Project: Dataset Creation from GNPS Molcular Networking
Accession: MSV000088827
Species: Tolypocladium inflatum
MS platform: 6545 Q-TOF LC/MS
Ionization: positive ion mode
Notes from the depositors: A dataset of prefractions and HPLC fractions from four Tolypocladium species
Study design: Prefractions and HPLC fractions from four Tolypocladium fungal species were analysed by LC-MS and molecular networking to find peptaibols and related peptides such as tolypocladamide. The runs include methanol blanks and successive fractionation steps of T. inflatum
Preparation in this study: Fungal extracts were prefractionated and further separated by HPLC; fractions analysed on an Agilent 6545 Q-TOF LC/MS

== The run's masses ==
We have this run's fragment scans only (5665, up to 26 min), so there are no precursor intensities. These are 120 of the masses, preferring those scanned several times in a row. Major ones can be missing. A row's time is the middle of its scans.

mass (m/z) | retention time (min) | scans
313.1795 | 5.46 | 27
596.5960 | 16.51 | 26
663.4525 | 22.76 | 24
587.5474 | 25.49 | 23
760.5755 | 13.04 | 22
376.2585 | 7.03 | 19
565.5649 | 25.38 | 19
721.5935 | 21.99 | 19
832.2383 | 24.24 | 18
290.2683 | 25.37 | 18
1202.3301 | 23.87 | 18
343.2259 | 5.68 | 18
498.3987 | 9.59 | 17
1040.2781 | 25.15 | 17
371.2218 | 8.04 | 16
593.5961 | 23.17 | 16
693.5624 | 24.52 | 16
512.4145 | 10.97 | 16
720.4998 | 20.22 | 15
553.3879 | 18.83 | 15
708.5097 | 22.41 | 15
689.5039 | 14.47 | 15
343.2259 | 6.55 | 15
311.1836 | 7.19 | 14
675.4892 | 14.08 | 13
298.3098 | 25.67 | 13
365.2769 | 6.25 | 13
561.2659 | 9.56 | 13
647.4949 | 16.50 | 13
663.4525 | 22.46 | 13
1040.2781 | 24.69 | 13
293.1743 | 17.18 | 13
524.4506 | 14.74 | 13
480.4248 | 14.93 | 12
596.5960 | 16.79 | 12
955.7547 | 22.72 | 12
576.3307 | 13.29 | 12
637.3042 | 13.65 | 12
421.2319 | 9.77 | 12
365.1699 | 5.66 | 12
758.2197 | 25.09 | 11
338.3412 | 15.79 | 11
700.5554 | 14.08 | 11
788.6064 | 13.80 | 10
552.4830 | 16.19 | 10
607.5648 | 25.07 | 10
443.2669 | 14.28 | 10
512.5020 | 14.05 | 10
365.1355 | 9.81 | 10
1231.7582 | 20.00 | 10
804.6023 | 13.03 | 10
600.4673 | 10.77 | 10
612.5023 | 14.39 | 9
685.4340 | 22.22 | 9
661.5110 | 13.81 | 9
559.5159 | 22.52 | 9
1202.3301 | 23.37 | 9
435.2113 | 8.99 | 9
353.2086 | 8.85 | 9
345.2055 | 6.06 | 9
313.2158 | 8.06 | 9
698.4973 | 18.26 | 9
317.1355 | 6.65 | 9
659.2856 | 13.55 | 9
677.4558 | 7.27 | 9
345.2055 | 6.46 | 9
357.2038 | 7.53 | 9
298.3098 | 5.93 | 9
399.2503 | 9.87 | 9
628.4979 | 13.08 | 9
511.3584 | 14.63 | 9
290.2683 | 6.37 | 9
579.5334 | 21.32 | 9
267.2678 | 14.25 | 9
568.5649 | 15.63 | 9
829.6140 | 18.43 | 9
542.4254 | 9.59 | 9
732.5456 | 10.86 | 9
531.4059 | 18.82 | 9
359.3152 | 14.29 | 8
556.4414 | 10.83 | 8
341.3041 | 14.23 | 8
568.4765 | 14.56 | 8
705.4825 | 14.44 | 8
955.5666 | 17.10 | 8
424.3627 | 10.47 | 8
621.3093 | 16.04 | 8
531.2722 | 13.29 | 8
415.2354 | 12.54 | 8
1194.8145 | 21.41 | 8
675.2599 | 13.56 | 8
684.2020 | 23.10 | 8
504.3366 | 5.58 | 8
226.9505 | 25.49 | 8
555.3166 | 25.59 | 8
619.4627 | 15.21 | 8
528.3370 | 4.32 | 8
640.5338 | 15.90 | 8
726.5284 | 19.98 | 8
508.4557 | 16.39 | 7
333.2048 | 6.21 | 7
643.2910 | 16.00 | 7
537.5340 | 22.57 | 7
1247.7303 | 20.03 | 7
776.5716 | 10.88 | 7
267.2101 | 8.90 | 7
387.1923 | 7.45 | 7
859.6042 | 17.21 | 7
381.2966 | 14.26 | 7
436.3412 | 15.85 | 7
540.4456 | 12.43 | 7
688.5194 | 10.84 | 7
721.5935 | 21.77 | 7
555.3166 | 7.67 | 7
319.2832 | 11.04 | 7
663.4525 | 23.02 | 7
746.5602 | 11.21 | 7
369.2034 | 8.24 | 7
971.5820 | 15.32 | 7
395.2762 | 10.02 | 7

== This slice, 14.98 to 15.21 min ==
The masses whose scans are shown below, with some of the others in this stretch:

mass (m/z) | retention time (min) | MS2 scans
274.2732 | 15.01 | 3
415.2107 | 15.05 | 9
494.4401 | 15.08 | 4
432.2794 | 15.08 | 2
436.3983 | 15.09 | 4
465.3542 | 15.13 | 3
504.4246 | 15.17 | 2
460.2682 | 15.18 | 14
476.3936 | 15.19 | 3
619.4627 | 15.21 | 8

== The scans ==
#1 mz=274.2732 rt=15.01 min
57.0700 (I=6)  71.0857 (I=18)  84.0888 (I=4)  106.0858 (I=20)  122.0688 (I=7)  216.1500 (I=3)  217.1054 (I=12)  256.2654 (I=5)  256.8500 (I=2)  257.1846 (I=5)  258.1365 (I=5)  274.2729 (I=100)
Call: The ion is C16H36NO2+.
Annotated peaks:
m/z 274.2729 precursor
m/z 106.0858 C4H12NO2+ (C12H24 lost)
m/z 71.0857 C5H11+
m/z 57.0700 C4H9+

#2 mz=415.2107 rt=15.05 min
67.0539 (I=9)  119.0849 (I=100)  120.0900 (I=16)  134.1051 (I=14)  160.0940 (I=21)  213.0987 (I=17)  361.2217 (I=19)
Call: Ion formula probably C24H31O6+.
Chance of each structure:
Schizandrin, COc1cc2c(c(OC)c1OC)-c1c(cc(OC)c(OC)c1OC)CC(C)(O)C(C)C2 as [M+H-H2O]+: 30%
Dimethyldibenzylidene sorbitol, Cc1ccc(C2OC3COC(c4ccc(C)c(C)c4)OC3C(C(O)CO)O2)cc1C as [M+H]+: 5%
something else: 65%
Annotated peaks:
m/z 119.0849 C9H11+
m/z 67.0539 C5H7+

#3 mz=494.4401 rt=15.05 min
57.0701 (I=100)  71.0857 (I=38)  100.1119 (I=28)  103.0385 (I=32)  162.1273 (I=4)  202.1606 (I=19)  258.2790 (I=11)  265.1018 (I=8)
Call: Ion formula probably C27H60NO6+. This scan alone may not settle the call.
Annotated peaks:
m/z 258.2790 C16H36NO+
m/z 103.0385 C4H7O3+
m/z 71.0857 C5H11+
m/z 57.0701 C4H9+

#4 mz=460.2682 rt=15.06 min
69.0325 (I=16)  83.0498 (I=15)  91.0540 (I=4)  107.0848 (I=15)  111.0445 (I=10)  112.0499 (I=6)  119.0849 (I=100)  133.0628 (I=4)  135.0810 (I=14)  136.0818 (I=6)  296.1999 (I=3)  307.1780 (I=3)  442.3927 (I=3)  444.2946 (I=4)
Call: The ion is C26H38NO6+. This scan alone may not settle the call.
Annotated peaks:
m/z 135.0810 C9H11O+
m/z 119.0849 C9H11+
m/z 111.0445 C6H7O2+
m/z 107.0848 C8H11+
m/z 91.0540 C7H7+
m/z 83.0498 C5H7O+
m/z 69.0325 C4H5O+

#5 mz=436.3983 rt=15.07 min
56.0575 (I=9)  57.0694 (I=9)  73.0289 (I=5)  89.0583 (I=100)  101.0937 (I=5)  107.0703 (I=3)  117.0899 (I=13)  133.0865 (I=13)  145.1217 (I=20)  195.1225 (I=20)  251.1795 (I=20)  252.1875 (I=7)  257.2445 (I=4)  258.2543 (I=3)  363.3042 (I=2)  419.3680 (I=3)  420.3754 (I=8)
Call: C24H54NO5+; most likely C24H50O5 as [M+NH4]+. No structure assigned.

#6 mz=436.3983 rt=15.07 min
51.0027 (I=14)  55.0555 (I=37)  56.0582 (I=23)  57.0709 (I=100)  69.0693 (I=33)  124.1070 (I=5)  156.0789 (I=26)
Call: Ion formula probably C24H54NO5+. This scan alone may not settle the call.

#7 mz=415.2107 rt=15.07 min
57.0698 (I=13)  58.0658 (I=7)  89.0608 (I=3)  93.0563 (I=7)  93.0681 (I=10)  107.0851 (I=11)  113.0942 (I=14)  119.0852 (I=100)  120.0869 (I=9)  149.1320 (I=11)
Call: Ion formula probably C24H31O6+.
Chance of each structure for C24H30O6 [M+H]+:
Austinoneol, C=C1C2(C)CC3=C(C)C4(C=CC(=O)OC4(C)C)CCC3(C)C1(C(=O)OC)C(=O)C2O: 10%
something else: 90%
Annotated peaks:
m/z 149.1320 C11H17+
m/z 119.0852 C9H11+
m/z 107.0851 C8H11+
m/z 57.0698 C4H9+

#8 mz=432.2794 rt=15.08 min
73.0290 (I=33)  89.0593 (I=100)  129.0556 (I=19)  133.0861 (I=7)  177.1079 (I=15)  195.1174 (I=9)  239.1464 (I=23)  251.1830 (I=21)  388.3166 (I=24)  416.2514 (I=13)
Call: By mass alone: 133.0861 C6H13O3+, 89.0593 C4H9O2+, 73.0290 C3H5O2+.

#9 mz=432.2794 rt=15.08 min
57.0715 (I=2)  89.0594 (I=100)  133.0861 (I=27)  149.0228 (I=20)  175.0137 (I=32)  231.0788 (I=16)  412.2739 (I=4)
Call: By mass alone: 133.0861 C6H13O3+, 89.0594 C4H9O2+.

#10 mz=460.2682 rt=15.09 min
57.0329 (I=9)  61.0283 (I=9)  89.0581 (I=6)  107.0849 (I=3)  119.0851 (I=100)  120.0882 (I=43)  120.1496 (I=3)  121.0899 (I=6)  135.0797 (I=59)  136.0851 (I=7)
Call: The ion is C26H38NO6+. This scan alone may not settle the call.
Annotated peaks:
m/z 135.0797 C9H11O+
m/z 119.0851 C9H11+
m/z 61.0283 C2H5O2+
m/z 57.0329 C3H5O+

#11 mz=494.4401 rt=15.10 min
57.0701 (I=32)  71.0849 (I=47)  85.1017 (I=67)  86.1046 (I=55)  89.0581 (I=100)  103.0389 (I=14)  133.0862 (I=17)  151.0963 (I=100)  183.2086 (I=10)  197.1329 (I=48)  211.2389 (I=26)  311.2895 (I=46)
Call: Ion formula probably C27H60NO6+.

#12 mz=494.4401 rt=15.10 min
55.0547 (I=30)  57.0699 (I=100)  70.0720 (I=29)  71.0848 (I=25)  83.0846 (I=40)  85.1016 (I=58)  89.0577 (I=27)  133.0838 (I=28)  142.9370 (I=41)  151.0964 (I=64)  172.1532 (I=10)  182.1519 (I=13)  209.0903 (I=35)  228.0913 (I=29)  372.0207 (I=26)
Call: C27H60NO6+; most likely C27H56O6 as [M+NH4]+. No structure assigned.
Annotated peaks:
m/z 151.0964 C6H15O4+
m/z 85.1016 C6H13+
m/z 83.0846 C6H11+
m/z 71.0848 C5H11+
m/z 57.0699 C4H9+
m/z 55.0547 C4H7+

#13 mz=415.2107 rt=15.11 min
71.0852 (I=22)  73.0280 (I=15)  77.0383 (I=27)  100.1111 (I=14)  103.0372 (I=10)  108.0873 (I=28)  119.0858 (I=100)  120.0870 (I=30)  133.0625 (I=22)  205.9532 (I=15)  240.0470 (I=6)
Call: Ion formula probably C24H31O6+.
Annotated peaks:
m/z 119.0858 C9H11+
m/z 77.0383 C6H5+
m/z 73.0280 C3H5O2+
m/z 71.0852 C5H11+

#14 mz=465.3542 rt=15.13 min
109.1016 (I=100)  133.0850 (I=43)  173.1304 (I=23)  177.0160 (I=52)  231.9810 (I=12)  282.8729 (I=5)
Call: Ion formula probably C26H50NaO5+.
Annotated peaks:
m/z 109.1016 C8H13+

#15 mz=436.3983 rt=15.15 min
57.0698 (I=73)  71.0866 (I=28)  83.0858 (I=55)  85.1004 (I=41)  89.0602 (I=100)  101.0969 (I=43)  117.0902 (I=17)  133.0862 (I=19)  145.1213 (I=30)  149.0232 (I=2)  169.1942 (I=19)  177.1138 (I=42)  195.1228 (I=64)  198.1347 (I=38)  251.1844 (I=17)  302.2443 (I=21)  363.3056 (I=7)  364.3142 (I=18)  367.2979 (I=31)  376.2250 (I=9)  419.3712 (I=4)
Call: C24H54NO5+; most likely C24H50O5 as [M+NH4]+. No structure assigned.
Chance of each structure for C24H50O5 [M+NH4]+:
2-[2-[2-(2-hexadecoxyethoxy)ethoxy]ethoxy]ethanol, CCCCCCCCCCCCCCCCOCCOCCOCCOCCO: 46%
2-[2-[2-(2-hexadecan-6-yloxyethoxy)ethoxy]ethoxy]ethanol, CCCCCCCCCCC(CCCCC)OCCOCCOCCOCCO: 3%
something else: 51%
Annotated peaks:
m/z 251.1844 C12H27O5+ (C12H27N lost)
m/z 195.1228 C8H19O5+
m/z 169.1942 C12H25+
m/z 145.1213 C8H17O2+
m/z 117.0902 C6H13O2+
m/z 101.0969 C6H13O+
m/z 85.1004 C6H13+
m/z 83.0858 C6H11+
m/z 57.0698 C4H9+

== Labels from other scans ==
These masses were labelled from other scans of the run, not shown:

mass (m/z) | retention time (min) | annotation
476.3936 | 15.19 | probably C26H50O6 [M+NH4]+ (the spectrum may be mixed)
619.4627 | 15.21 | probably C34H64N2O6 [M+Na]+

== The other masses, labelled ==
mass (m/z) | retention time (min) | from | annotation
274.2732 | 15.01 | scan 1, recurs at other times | C16H36NO2+ (perhaps background, or a peak's tail)
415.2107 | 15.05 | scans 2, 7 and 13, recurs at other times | tentatively C24H31O6+ (perhaps background, or a peak's tail)
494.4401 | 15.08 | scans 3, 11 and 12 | probably C27H56O6 [M+NH4]+
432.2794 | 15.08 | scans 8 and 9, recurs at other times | unknown (perhaps background, or a peak's tail)
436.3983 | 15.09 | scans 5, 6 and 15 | probably C24H50O5 [M+NH4]+, in a PEG-type series, so probably a contaminant
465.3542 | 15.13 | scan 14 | tentatively C26H50NaO5+
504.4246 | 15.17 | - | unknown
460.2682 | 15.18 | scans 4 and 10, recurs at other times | probably C26H38NO6+ (perhaps background, or a peak's tail)